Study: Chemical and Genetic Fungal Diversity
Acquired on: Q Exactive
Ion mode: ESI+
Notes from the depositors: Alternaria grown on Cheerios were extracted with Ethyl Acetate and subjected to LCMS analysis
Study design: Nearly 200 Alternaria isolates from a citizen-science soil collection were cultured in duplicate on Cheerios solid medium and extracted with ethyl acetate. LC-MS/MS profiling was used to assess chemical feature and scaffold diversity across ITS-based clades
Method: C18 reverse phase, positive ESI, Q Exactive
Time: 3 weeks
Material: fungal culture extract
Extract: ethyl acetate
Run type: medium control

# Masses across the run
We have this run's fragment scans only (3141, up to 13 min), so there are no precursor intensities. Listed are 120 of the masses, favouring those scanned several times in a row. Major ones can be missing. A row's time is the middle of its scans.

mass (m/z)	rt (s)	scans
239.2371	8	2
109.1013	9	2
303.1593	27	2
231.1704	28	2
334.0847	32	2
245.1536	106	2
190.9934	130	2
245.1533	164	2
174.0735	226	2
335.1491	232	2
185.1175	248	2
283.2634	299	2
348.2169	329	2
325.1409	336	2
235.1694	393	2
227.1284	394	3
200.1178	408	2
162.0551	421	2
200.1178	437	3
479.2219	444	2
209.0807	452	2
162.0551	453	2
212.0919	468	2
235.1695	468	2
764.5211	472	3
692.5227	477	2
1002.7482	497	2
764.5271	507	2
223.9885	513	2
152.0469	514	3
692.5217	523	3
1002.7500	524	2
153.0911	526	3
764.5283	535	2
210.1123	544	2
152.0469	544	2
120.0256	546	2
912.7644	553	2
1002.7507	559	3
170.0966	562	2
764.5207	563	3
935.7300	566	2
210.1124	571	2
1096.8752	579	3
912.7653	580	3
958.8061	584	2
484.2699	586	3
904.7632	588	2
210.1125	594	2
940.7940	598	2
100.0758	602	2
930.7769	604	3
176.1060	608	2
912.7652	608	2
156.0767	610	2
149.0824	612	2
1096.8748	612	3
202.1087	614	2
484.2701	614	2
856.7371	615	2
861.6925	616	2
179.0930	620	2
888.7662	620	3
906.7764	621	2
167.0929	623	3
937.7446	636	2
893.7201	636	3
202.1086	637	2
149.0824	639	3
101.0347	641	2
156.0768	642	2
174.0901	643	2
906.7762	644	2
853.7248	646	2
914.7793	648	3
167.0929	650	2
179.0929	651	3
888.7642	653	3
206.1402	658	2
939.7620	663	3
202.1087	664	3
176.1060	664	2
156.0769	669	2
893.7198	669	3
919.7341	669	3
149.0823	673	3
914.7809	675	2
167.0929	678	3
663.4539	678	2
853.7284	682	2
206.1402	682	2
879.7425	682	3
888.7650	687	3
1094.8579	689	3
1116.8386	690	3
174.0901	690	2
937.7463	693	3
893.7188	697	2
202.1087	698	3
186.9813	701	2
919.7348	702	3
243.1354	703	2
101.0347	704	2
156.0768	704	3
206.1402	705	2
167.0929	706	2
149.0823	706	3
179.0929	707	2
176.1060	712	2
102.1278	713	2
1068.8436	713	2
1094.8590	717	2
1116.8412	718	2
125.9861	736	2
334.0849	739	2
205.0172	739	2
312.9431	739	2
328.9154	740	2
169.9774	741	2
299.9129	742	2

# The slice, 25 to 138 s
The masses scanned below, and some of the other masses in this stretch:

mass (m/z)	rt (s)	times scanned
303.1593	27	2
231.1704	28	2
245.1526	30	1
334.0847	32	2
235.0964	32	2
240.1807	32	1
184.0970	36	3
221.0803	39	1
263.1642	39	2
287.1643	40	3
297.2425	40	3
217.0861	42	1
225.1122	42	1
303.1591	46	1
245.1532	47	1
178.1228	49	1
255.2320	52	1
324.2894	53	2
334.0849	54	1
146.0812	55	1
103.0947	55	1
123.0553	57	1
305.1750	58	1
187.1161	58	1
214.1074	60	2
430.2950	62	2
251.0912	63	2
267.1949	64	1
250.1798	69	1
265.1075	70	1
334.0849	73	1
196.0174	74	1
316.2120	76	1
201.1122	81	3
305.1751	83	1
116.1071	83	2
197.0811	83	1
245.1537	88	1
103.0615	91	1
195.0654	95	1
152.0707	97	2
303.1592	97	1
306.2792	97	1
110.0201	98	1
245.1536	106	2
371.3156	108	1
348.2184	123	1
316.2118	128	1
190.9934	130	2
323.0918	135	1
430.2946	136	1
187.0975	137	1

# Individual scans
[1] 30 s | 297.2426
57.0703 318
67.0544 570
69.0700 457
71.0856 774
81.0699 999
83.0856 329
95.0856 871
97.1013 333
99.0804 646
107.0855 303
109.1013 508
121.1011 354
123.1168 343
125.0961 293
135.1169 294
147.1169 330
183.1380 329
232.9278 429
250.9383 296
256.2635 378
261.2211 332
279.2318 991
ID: Composition C18H33O3+; not identified further. (p = 1.00).
Peaks: 57.0703 C4H9+; 67.0544 C5H7+; 69.0700 C5H9+; 71.0856 C5H11+; 81.0699 C6H9+; 83.0856 C6H11+; 95.0856 C7H11+; 97.1013 C7H13+; 99.0804 C6H11O+; 107.0855 C8H11+; 109.1013 C8H13+; 121.1011 C9H13+; 123.1168 C9H15+; 125.0961 C8H13O+; 135.1169 C10H15+; 147.1169 C11H15+; 183.1380 C11H19O2+; 261.2211 C18H29O+ (loss of 2 H2O); 279.2318 C18H31O2+ (loss of H2O)

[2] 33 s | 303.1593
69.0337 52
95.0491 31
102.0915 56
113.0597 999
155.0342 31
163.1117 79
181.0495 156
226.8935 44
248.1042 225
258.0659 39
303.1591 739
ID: Composition C18H23O4+; not identified further. (p = 0.98).
Peaks: 69.0337 C4H5O+; 113.0597 C6H9O2+; 163.1117 C11H15O+; 181.0495 C9H9O4+; 248.1042 C14H16O4+•; 303.1591 C18H23O4+ precursor

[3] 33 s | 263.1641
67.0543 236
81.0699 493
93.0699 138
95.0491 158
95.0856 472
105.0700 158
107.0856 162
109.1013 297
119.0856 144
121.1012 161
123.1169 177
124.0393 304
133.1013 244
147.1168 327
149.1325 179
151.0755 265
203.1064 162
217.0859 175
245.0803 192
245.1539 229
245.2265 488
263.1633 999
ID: Composition C16H23O3+; not identified further. (p = 1.00).
Ranked candidates for C16H24O4 [M+H-H2O]+: 28% CC1CCCC=CC2CC(O)CC2C(O)C=CC(=O)O1; 72% something else
Peaks: 67.0543 C5H7+; 81.0699 C6H9+; 93.0699 C7H9+; 95.0491 C6H7O+; 95.0856 C7H11+; 105.0700 C8H9+; 107.0856 C8H11+; 109.1013 C8H13+; 119.0856 C9H11+; 121.1012 C9H13+; 123.1169 C9H15+; 133.1013 C10H13+; 147.1168 C11H15+; 149.1325 C11H17+; 151.0755 C9H11O2+; 203.1064 C13H15O2+ (loss of C3H8O); 245.1539 C16H21O2+ (loss of H2O); 263.1633 C16H23O3+ precursor

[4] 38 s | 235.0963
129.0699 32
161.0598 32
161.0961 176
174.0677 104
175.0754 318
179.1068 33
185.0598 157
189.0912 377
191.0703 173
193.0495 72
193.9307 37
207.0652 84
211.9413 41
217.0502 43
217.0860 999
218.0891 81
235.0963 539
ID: Likely formula C13H14O4 ([M+H]+, ion C13H15O4+). (p = 0.83).
Peaks: 161.0961 C11H13O+ (loss of C2H2O3); 174.0677 C11H10O2+•; 175.0754 C11H11O2+ (loss of C2H4O2); 185.0598 C12H9O2+; 189.0912 C12H13O2+ (loss of CH2O2); 191.0703 C11H11O3+ (loss of C2H4O); 193.0495 C10H9O4+ (loss of C3H6); 207.0652 C11H11O4+ (loss of C2H4); 217.0860 C13H13O3+ (loss of H2O); 235.0963 C13H15O4+ precursor

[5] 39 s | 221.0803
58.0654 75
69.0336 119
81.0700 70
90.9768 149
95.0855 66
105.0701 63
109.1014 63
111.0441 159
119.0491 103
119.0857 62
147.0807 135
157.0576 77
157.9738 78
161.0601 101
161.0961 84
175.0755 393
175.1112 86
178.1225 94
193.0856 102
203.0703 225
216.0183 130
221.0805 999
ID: Composition C12H13O4+; not identified further. (p = 1.00).
Peaks: 69.0336 C4H5O+; 81.0700 C6H9+; 105.0701 C8H9+; 111.0441 C6H7O2+; 119.0491 C8H7O+; 119.0857 C9H11+; 147.0807 C10H11O+ (loss of C2H2O3); 161.0601 C10H9O2+ (loss of C2H4O2); 175.0755 C11H11O2+ (loss of CH2O2); 193.0856 C11H13O3+ (loss of CO); 203.0703 C12H11O3+ (loss of H2O); 221.0805 C12H13O4+ precursor

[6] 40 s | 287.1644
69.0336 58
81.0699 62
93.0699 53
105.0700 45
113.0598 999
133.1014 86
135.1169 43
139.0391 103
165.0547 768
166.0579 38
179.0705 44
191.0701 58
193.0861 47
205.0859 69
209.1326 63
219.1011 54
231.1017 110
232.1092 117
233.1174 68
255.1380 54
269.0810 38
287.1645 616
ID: Composition C18H23O3+; not identified further. (p = 0.99).
Peaks: 69.0336 C4H5O+; 81.0699 C6H9+; 93.0699 C7H9+; 105.0700 C8H9+; 113.0598 C6H9O2+; 133.1014 C10H13+; 135.1169 C10H15+; 139.0391 C7H7O3+; 165.0547 C9H9O3+; 179.0705 C10H11O3+; 191.0701 C11H11O3+ (loss of C7H12); 193.0861 C11H13O3+ (loss of C7H10); 205.0859 C12H13O3+ (loss of C6H10); 209.1326 C16H17+ (loss of C2H6O3); 219.1011 C13H15O3+ (loss of C5H8); 231.1017 C14H15O3+ (loss of C4H8); 232.1092 C14H16O3+•; 233.1174 C14H17O3+ (loss of C4H6); 255.1380 C17H19O2+ (loss of CH4O); 287.1645 C18H23O3+ precursor

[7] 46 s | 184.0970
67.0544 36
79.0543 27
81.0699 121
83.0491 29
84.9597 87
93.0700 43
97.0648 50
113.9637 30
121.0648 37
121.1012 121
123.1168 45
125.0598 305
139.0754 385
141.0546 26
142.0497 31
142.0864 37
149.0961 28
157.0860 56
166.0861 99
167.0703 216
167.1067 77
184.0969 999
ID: Composition C9H14NO3+; not identified further. (p = 1.00).
Peaks: 67.0544 C5H7+; 79.0543 C6H7+; 81.0699 C6H9+; 83.0491 C5H7O+; 93.0700 C7H9+ (loss of C2H5NO3); 97.0648 C6H9O+ (loss of C3H5NO2); 121.0648 C8H9O+ (loss of CH5NO2); 125.0598 C7H9O2+ (loss of C2H5NO); 139.0754 C8H11O2+ (loss of CH3NO); 141.0546 C7H9O3+ (loss of C2H5N); 142.0497 C6H8NO3+ (loss of C3H6); 142.0864 C7H12NO2+ (loss of C2H2O); 157.0860 C8H13O3+ (loss of HCN); 166.0861 C9H12NO2+ (loss of H2O); 167.0703 C9H11O3+ (loss of NH3); 184.0969 C9H14NO3+ precursor

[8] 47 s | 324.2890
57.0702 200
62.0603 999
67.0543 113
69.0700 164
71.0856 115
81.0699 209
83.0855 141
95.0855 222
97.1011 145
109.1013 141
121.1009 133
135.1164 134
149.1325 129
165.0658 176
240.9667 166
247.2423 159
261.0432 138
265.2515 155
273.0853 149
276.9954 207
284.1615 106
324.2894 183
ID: NAE 18:2, C20H37NO2, [M+H]+; N-acylethanolamine by its class-specific fragments. The chain is known only by its carbons and double bonds.
Peaks: 57.0702 C4H9+; 62.0603 C2H8NO+; 67.0543 C5H7+; 69.0700 C5H9+; 71.0856 C5H11+; 81.0699 C6H9+; 83.0855 C6H11+; 95.0855 C7H11+; 97.1011 C7H13+; 109.1013 C8H13+; 121.1009 C9H13+; 135.1164 C10H15+; 149.1325 C11H17+; 247.2423 C18H31+ (loss of C2H7NO2); 324.2894 C20H38NO2+ precursor

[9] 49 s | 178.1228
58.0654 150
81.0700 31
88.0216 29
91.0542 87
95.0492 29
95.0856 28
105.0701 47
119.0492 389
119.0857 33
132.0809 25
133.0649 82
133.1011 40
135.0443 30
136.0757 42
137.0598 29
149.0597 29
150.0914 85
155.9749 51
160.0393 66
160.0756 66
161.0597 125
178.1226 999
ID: Composition C11H16NO+; not identified further. (p = 0.96).
Ranked candidates for C11H16NO [M]+: 25% (2-formylphenyl)methyl-trimethylazanium, C[N+](C)(C)Cc1ccccc1C=O; 4% trimethyl(phenacyl)azanium, C[N+](C)(C)CC(=O)c1ccccc1; 3% (3-formylphenyl)methyl-trimethylazanium, C[N+](C)(C)Cc1cccc(C=O)c1; 68% something else
Peaks: 58.0654 C3H8N+; 81.0700 C6H9+ (loss of C5H7NO); 91.0542 C7H7+ (loss of C4H9NO); 95.0492 C6H7O+ (loss of C5H9N); 95.0856 C7H11+ (loss of C4H5NO); 105.0701 C8H9+ (loss of C3H7NO); 119.0492 C8H7O+ (loss of C3H9N); 119.0857 C9H11+ (loss of C2H5NO); 132.0809 C9H10N+ (loss of C2H6O); 133.0649 C9H9O+ (loss of C2H7N); 133.1011 C10H13+ (loss of CH3NO); 136.0757 C8H10NO+ (loss of C3H6); 150.0914 C9H12NO+ (loss of C2H4); 178.1226 C11H16NO+ precursor

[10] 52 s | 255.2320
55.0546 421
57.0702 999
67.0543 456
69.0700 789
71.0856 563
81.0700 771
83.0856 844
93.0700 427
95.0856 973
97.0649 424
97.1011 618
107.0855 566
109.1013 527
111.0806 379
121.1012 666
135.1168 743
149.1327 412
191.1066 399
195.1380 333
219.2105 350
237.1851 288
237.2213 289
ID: Composition C16H31O2+; not identified further. (p = 1.00).
Peaks: 55.0546 C4H7+; 57.0702 C4H9+; 67.0543 C5H7+; 69.0700 C5H9+; 71.0856 C5H11+; 81.0700 C6H9+; 83.0856 C6H11+; 93.0700 C7H9+; 95.0856 C7H11+; 97.0649 C6H9O+; 97.1011 C7H13+; 107.0855 C8H11+; 109.1013 C8H13+; 111.0806 C7H11O+; 121.1012 C9H13+; 135.1168 C10H15+; 219.2105 C16H27+ (loss of 2 H2O); 237.2213 C16H29O+ (loss of H2O)

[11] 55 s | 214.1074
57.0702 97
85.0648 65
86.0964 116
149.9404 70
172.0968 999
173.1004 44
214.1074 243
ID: Composition C10H16NO4+; not identified further. (p = 1.00).
Peaks: 57.0702 C4H9+; 85.0648 C5H9O+; 86.0964 C5H12N+; 172.0968 C8H14NO3+ (loss of C2H2O); 214.1074 C10H16NO4+ precursor

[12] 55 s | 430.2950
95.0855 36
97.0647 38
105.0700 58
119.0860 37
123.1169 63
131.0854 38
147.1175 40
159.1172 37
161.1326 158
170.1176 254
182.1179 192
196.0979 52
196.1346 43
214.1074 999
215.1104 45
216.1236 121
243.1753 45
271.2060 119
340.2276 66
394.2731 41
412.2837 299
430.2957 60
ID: Level 3: C26H39NO4 | [M+H]+ | CCC(C)c1c(O)c(C(=O)C2C3C(C)CC(C)CC3C=CC2C2(C)OC2C)c(O)n1C or isomer.
Peaks: 95.0855 C7H11+; 97.0647 C6H9O+; 105.0700 C8H9+; 119.0860 C9H11+; 147.1175 C11H15+; 159.1172 C12H15+; 161.1326 C12H17+; 170.1176 C9H16NO2+; 182.1179 C10H16NO2+; 196.0979 C10H14NO3+; 214.1074 C10H16NO4+; 243.1753 C17H23O+; 340.2276 C22H30NO2+ (loss of C4H10O2); 394.2731 C26H36NO2+ (loss of 2 H2O); 412.2837 C26H38NO3+ (loss of H2O); 430.2957 C26H40NO4+ precursor

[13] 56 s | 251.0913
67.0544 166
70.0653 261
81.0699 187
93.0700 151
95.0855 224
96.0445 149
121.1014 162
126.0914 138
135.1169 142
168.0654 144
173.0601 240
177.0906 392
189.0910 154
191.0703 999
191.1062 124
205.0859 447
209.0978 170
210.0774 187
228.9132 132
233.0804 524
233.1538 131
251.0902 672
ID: Best formula C13H14O5 as [M+H]+; not identified further.
Peaks: 67.0544 C5H7+; 81.0699 C6H9+; 93.0700 C7H9+; 95.0855 C7H11+; 121.1014 C9H13+; 135.1169 C10H15+; 173.0601 C11H9O2+ (loss of C2H6O3); 177.0906 C11H13O2+ (loss of C2H2O3); 189.0910 C12H13O2+ (loss of CH2O3); 191.0703 C11H11O3+ (loss of C2H4O2); 205.0859 C12H13O3+ (loss of CH2O2); 233.0804 C13H13O4+ (loss of H2O); 251.0902 C13H15O5+ precursor

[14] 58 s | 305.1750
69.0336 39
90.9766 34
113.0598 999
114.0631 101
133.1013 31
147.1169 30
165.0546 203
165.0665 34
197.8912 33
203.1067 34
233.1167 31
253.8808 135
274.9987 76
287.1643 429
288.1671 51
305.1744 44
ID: Composition C18H25O4+; not identified further. (p = 1.00).
Peaks: 113.0598 C6H9O2+; 165.0546 C9H9O3+; 287.1643 C18H23O3+ (loss of H2O); 305.1744 C18H25O4+ precursor

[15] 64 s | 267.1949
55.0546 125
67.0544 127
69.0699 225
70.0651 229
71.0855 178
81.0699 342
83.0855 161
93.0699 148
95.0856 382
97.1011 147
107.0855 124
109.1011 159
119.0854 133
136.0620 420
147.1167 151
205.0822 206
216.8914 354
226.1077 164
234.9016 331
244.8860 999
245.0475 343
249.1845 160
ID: Precursor loses H2O to 249.1845. Fragments with one fitting formula: 147.1167 C11H15+, 136.0620 C5H6N5+, 119.0854 C9H11+, 109.1011 C8H13+, 107.0855 C8H11+, 97.1011 C7H13+, 95.0856 C7H11+, 93.0699 C7H9+, 83.0855 C6H11+, 81.0699 C6H9+, 71.0855 C5H11+, 69.0699 C5H9+, 67.0544 C5H7+, 55.0546 C4H7+. No confident formula. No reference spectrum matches.

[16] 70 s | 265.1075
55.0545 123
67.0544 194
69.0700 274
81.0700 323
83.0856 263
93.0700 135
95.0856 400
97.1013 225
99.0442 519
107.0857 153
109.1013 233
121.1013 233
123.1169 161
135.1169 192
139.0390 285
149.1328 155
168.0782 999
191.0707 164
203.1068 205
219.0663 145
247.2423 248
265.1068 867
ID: Composition C14H17O5+; not identified further. (p = 0.99).
Peaks: 55.0545 C4H7+; 67.0544 C5H7+; 69.0700 C5H9+; 81.0700 C6H9+; 83.0856 C6H11+; 93.0700 C7H9+; 95.0856 C7H11+; 97.1013 C7H13+; 99.0442 C5H7O2+; 107.0857 C8H11+; 109.1013 C8H13+; 121.1013 C9H13+; 135.1169 C10H15+; 139.0390 C7H7O3+; 149.1328 C11H17+; 168.0782 C9H12O3+•; 191.0707 C11H11O3+ (loss of C3H6O2); 203.1068 C13H15O2+ (loss of CH2O3); 219.0663 C12H11O4+ (loss of C2H6O); 265.1068 C14H17O5+ precursor

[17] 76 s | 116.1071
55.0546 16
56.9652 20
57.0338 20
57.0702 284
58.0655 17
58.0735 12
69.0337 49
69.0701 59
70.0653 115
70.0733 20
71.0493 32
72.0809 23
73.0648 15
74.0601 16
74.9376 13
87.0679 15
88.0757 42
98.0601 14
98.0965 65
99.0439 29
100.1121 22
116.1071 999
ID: Composition C6H14NO+; not identified further. (p = 1.00).
Peaks: 55.0546 C4H7+ (loss of C2H7NO); 57.0338 C3H5O+ (loss of C3H9N); 57.0702 C4H9+ (loss of C2H5NO); 58.0655 C3H8N+ (loss of C3H6O); 69.0701 C5H9+ (loss of CH5NO); 70.0653 C4H8N+ (loss of C2H6O); 71.0493 C4H7O+ (loss of C2H7N); 72.0809 C4H10N+ (loss of C2H4O); 73.0648 C4H9O+ (loss of C2H5N); 74.0601 C3H8NO+ (loss of C3H6); 88.0757 C4H10NO+ (loss of C2H4); 98.0965 C6H12N+ (loss of H2O); 116.1071 C6H14NO+ precursor

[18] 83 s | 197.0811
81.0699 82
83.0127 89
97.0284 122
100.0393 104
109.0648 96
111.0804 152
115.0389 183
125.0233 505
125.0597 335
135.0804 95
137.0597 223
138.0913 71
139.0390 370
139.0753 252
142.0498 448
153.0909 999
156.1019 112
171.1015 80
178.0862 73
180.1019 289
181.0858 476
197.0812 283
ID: Composition C10H13O4+; not identified further. (p = 0.99).
Peaks: 81.0699 C6H9+; 83.0127 C4H3O2+; 97.0284 C5H5O2+; 109.0648 C7H9O+ (loss of C3H4O3); 111.0804 C7H11O+ (loss of C3H2O3); 115.0389 C5H7O3+ (loss of C5H6O); 125.0233 C6H5O3+ (loss of C4H8O); 125.0597 C7H9O2+ (loss of C3H4O2); 135.0804 C9H11O+ (loss of CH2O3); 137.0597 C8H9O2+ (loss of C2H4O2); 139.0390 C7H7O3+ (loss of C3H6O); 139.0753 C8H11O2+ (loss of C2H2O2); 153.0909 C9H13O2+ (loss of CO2); 197.0812 C10H13O4+ precursor

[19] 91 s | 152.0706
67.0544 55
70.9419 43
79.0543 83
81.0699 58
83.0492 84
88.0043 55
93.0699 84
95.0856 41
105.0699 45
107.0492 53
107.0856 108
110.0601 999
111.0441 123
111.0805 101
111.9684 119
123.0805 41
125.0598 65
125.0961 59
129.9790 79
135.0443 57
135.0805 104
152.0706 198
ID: Likely formula C8H9NO2 ([M+H]+, ion C8H10NO2+). (p = 0.98).
Ranked candidates for C8H9NO2 [M+H]+: 36% Acetaminophen, CC(=O)Nc1ccc(O)cc1; 14% 3-Acetamidophenol, CC(=O)Nc1cccc(O)c1; 50% something else
Peaks: 67.0544 C5H7+ (loss of C3H3NO2); 79.0543 C6H7+ (loss of C2H3NO2); 81.0699 C6H9+ (loss of C2HNO2); 83.0492 C5H7O+ (loss of C3H3NO); 93.0699 C7H9+ (loss of CHNO2); 107.0492 C7H7O+ (loss of CH3NO); 110.0601 C6H8NO+ (loss of C2H2O); 111.0441 C6H7O2+ (loss of C2H3N); 125.0598 C7H9O2+ (loss of HCN); 135.0443 C8H7O2+ (loss of NH3); 152.0706 C8H10NO2+ precursor

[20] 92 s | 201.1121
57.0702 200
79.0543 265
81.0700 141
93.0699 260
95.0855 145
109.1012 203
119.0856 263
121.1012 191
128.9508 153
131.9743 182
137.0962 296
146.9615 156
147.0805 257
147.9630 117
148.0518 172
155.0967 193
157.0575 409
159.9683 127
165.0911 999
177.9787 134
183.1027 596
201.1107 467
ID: Likely formula C10H16O4 ([M+H]+, ion C10H17O4+). (p = 0.91).
Peaks: 57.0702 C4H9+; 79.0543 C6H7+; 81.0700 C6H9+; 93.0699 C7H9+; 95.0855 C7H11+; 109.1012 C8H13+ (loss of C2H4O4); 119.0856 C9H11+; 121.1012 C9H13+ (loss of CH4O4); 137.0962 C9H13O+ (loss of CH2O2 + H2O); 147.0805 C10H11O+ (loss of 3 H2O); 165.0911 C10H13O2+ (loss of 2 H2O); 183.1027 C10H15O3+ (loss of H2O); 201.1107 C10H17O4+ precursor

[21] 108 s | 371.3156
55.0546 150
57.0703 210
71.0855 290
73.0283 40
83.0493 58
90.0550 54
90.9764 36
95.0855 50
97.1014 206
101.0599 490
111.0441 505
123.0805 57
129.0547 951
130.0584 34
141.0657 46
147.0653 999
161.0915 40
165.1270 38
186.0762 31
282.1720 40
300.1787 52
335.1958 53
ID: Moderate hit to Di(2-ethylhexyl) adipate, CCCCC(CC)COC(=O)CCCCC(=O)OCC(CC)CCCC; C22H42O4 as [M+H]+. The formula is firmer than the structure.
Peaks: 55.0546 C4H7+; 57.0703 C4H9+; 71.0855 C5H11+; 83.0493 C5H7O+; 101.0599 C5H9O2+; 111.0441 C6H7O2+; 129.0547 C6H9O3+; 147.0653 C6H11O4+

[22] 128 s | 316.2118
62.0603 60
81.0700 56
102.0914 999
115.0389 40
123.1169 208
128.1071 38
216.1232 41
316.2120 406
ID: Likely formula C16H29NO5 ([M+H]+, ion C16H30NO5+). (p = 0.91). Class: Fatty Acyls.
Ranked candidates for C16H29NO5 [M+H]+: 11% COC(=O)CCC(=O)OCCN1C(C)(C)CC(O)CC1(C)C; 3% CC1(C)CC(OC(=O)CCCC(=O)O)CC(C)(C)N1CCO (in silico); 3% COC(=O)CCC(=O)OC1CC(C)(C)N(CCO)C(C)(C)C1 (in silico); 83% something else
Peaks: 62.0603 C2H8NO+; 81.0700 C6H9+; 102.0914 C5H12NO+; 115.0389 C5H7O3+; 123.1169 C9H15+; 216.1232 C10H18NO4+; 316.2120 C16H30NO5+ precursor

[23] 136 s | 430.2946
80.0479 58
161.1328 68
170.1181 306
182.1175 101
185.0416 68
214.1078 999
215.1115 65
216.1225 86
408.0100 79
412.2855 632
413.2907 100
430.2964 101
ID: [M+H]+ of C26H39NO4; best candidate, uncertain: CCC(C)c1c(O)c(C(=O)C2C3C(C)CC(C)CC3C=CC2C2(C)OC2C)c(O)n1C. (p = 0.56).
Ranked candidates for C26H39NO4 [M+H]+: 56% CCC(C)c1c(O)c(C(=O)C2C3C(C)CC(C)CC3C=CC2C2(C)OC2C)c(O)n1C; 9% CC(C)CC1C(=O)C(=C(O)C2C3C(C)CC(C)CC3C=CC2C2(C)OC2C)C(=O)N1C; 5% CC1=CC2CC(C)CC(C)C2C(C(=O)C2=C(O)C(C(C)C)N(C)C2=O)C1C1(C)OC1C; 4% Trichobotrysin A, CCC(C)C1C(=O)C(=C(O)C2C3C(C)CCCC3C=C(C)C2C2(C)OC2C)C(=O)N1C; 26% something else
Peaks: 161.1328 C12H17+; 170.1181 C9H16NO2+; 182.1175 C10H16NO2+; 214.1078 C10H16NO4+; 216.1225 C10H18NO4+; 412.2855 C26H38NO3+ (loss of H2O); 430.2964 C26H40NO4+ precursor

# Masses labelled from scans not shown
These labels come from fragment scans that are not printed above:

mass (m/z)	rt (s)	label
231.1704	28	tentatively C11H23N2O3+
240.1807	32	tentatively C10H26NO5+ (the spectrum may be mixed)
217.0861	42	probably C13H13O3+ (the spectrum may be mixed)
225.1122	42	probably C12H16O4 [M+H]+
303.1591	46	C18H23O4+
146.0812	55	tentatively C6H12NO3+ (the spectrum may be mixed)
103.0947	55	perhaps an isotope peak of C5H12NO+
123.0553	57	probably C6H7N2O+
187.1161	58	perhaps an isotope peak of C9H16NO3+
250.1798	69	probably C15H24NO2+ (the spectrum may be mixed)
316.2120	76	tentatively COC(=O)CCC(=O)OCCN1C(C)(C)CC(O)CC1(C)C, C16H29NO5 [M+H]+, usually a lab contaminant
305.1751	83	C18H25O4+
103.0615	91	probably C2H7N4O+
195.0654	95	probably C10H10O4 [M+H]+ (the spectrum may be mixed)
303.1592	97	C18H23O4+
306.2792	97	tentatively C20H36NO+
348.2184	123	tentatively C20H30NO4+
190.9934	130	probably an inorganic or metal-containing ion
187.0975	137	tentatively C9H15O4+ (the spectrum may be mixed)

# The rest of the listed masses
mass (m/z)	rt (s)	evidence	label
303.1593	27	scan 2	C18H23O4+
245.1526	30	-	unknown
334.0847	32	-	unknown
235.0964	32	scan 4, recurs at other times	probably C13H14O4 [M+H]+ (perhaps background, or a peak's tail)
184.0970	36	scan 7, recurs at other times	C9H14NO3+ (perhaps background, or a peak's tail)
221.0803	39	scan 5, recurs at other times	C12H13O4+ (perhaps background, or a peak's tail)
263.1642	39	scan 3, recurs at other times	C16H23O3+ (perhaps background, or a peak's tail)
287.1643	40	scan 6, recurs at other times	C18H23O3+ (perhaps background, or a peak's tail)
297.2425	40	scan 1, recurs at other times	C18H33O3+ (perhaps background, or a peak's tail)
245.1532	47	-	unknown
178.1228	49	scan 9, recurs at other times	C11H16NO+ (perhaps background, or a peak's tail)
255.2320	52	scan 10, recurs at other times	C16H31O2+ (perhaps background, or a peak's tail)
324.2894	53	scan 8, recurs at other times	NAE 18:2, C20H37NO2 [M+H]+ (perhaps background, or a peak's tail)
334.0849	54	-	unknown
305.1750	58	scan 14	C18H25O4+
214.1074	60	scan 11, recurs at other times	C10H16NO4+ (perhaps background, or a peak's tail)
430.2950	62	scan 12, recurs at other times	tentatively CCC(C)c1c(O)c(C(=O)C2C3C(C)CC(C)CC3C=CC2C2(C)OC2C)c(O)n1C or an isomer, C26H39NO4 [M+H]+ (perhaps background, or a peak's tail)
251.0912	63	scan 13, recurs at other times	probably C13H14O5 [M+H]+ (perhaps background, or a peak's tail)
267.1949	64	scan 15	unknown
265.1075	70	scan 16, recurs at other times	C14H17O5+ (perhaps background, or a peak's tail)
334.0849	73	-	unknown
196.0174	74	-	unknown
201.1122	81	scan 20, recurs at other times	probably C10H16O4 [M+H]+ (perhaps background, or a peak's tail)
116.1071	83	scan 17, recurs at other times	C6H14NO+ (perhaps background, or a peak's tail)
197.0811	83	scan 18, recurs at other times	C10H13O4+ (perhaps background, or a peak's tail)
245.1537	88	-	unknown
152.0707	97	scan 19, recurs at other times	probably C8H9NO2 [M+H]+ (perhaps background, or a peak's tail)
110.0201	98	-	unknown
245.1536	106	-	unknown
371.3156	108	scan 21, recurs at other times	tentatively Di(2-ethylhexyl) adipate or an isomer, C22H42O4 [M+H]+, usually a lab contaminant (perhaps background, or a peak's tail)
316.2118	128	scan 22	probably C16H29NO5 [M+H]+
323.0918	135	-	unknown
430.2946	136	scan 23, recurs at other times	tentatively CCC(C)c1c(O)c(C(=O)C2C3C(C)CC(C)CC3C=CC2C2(C)OC2C)c(O)n1C, C26H39NO4 [M+H]+ (perhaps background, or a peak's tail)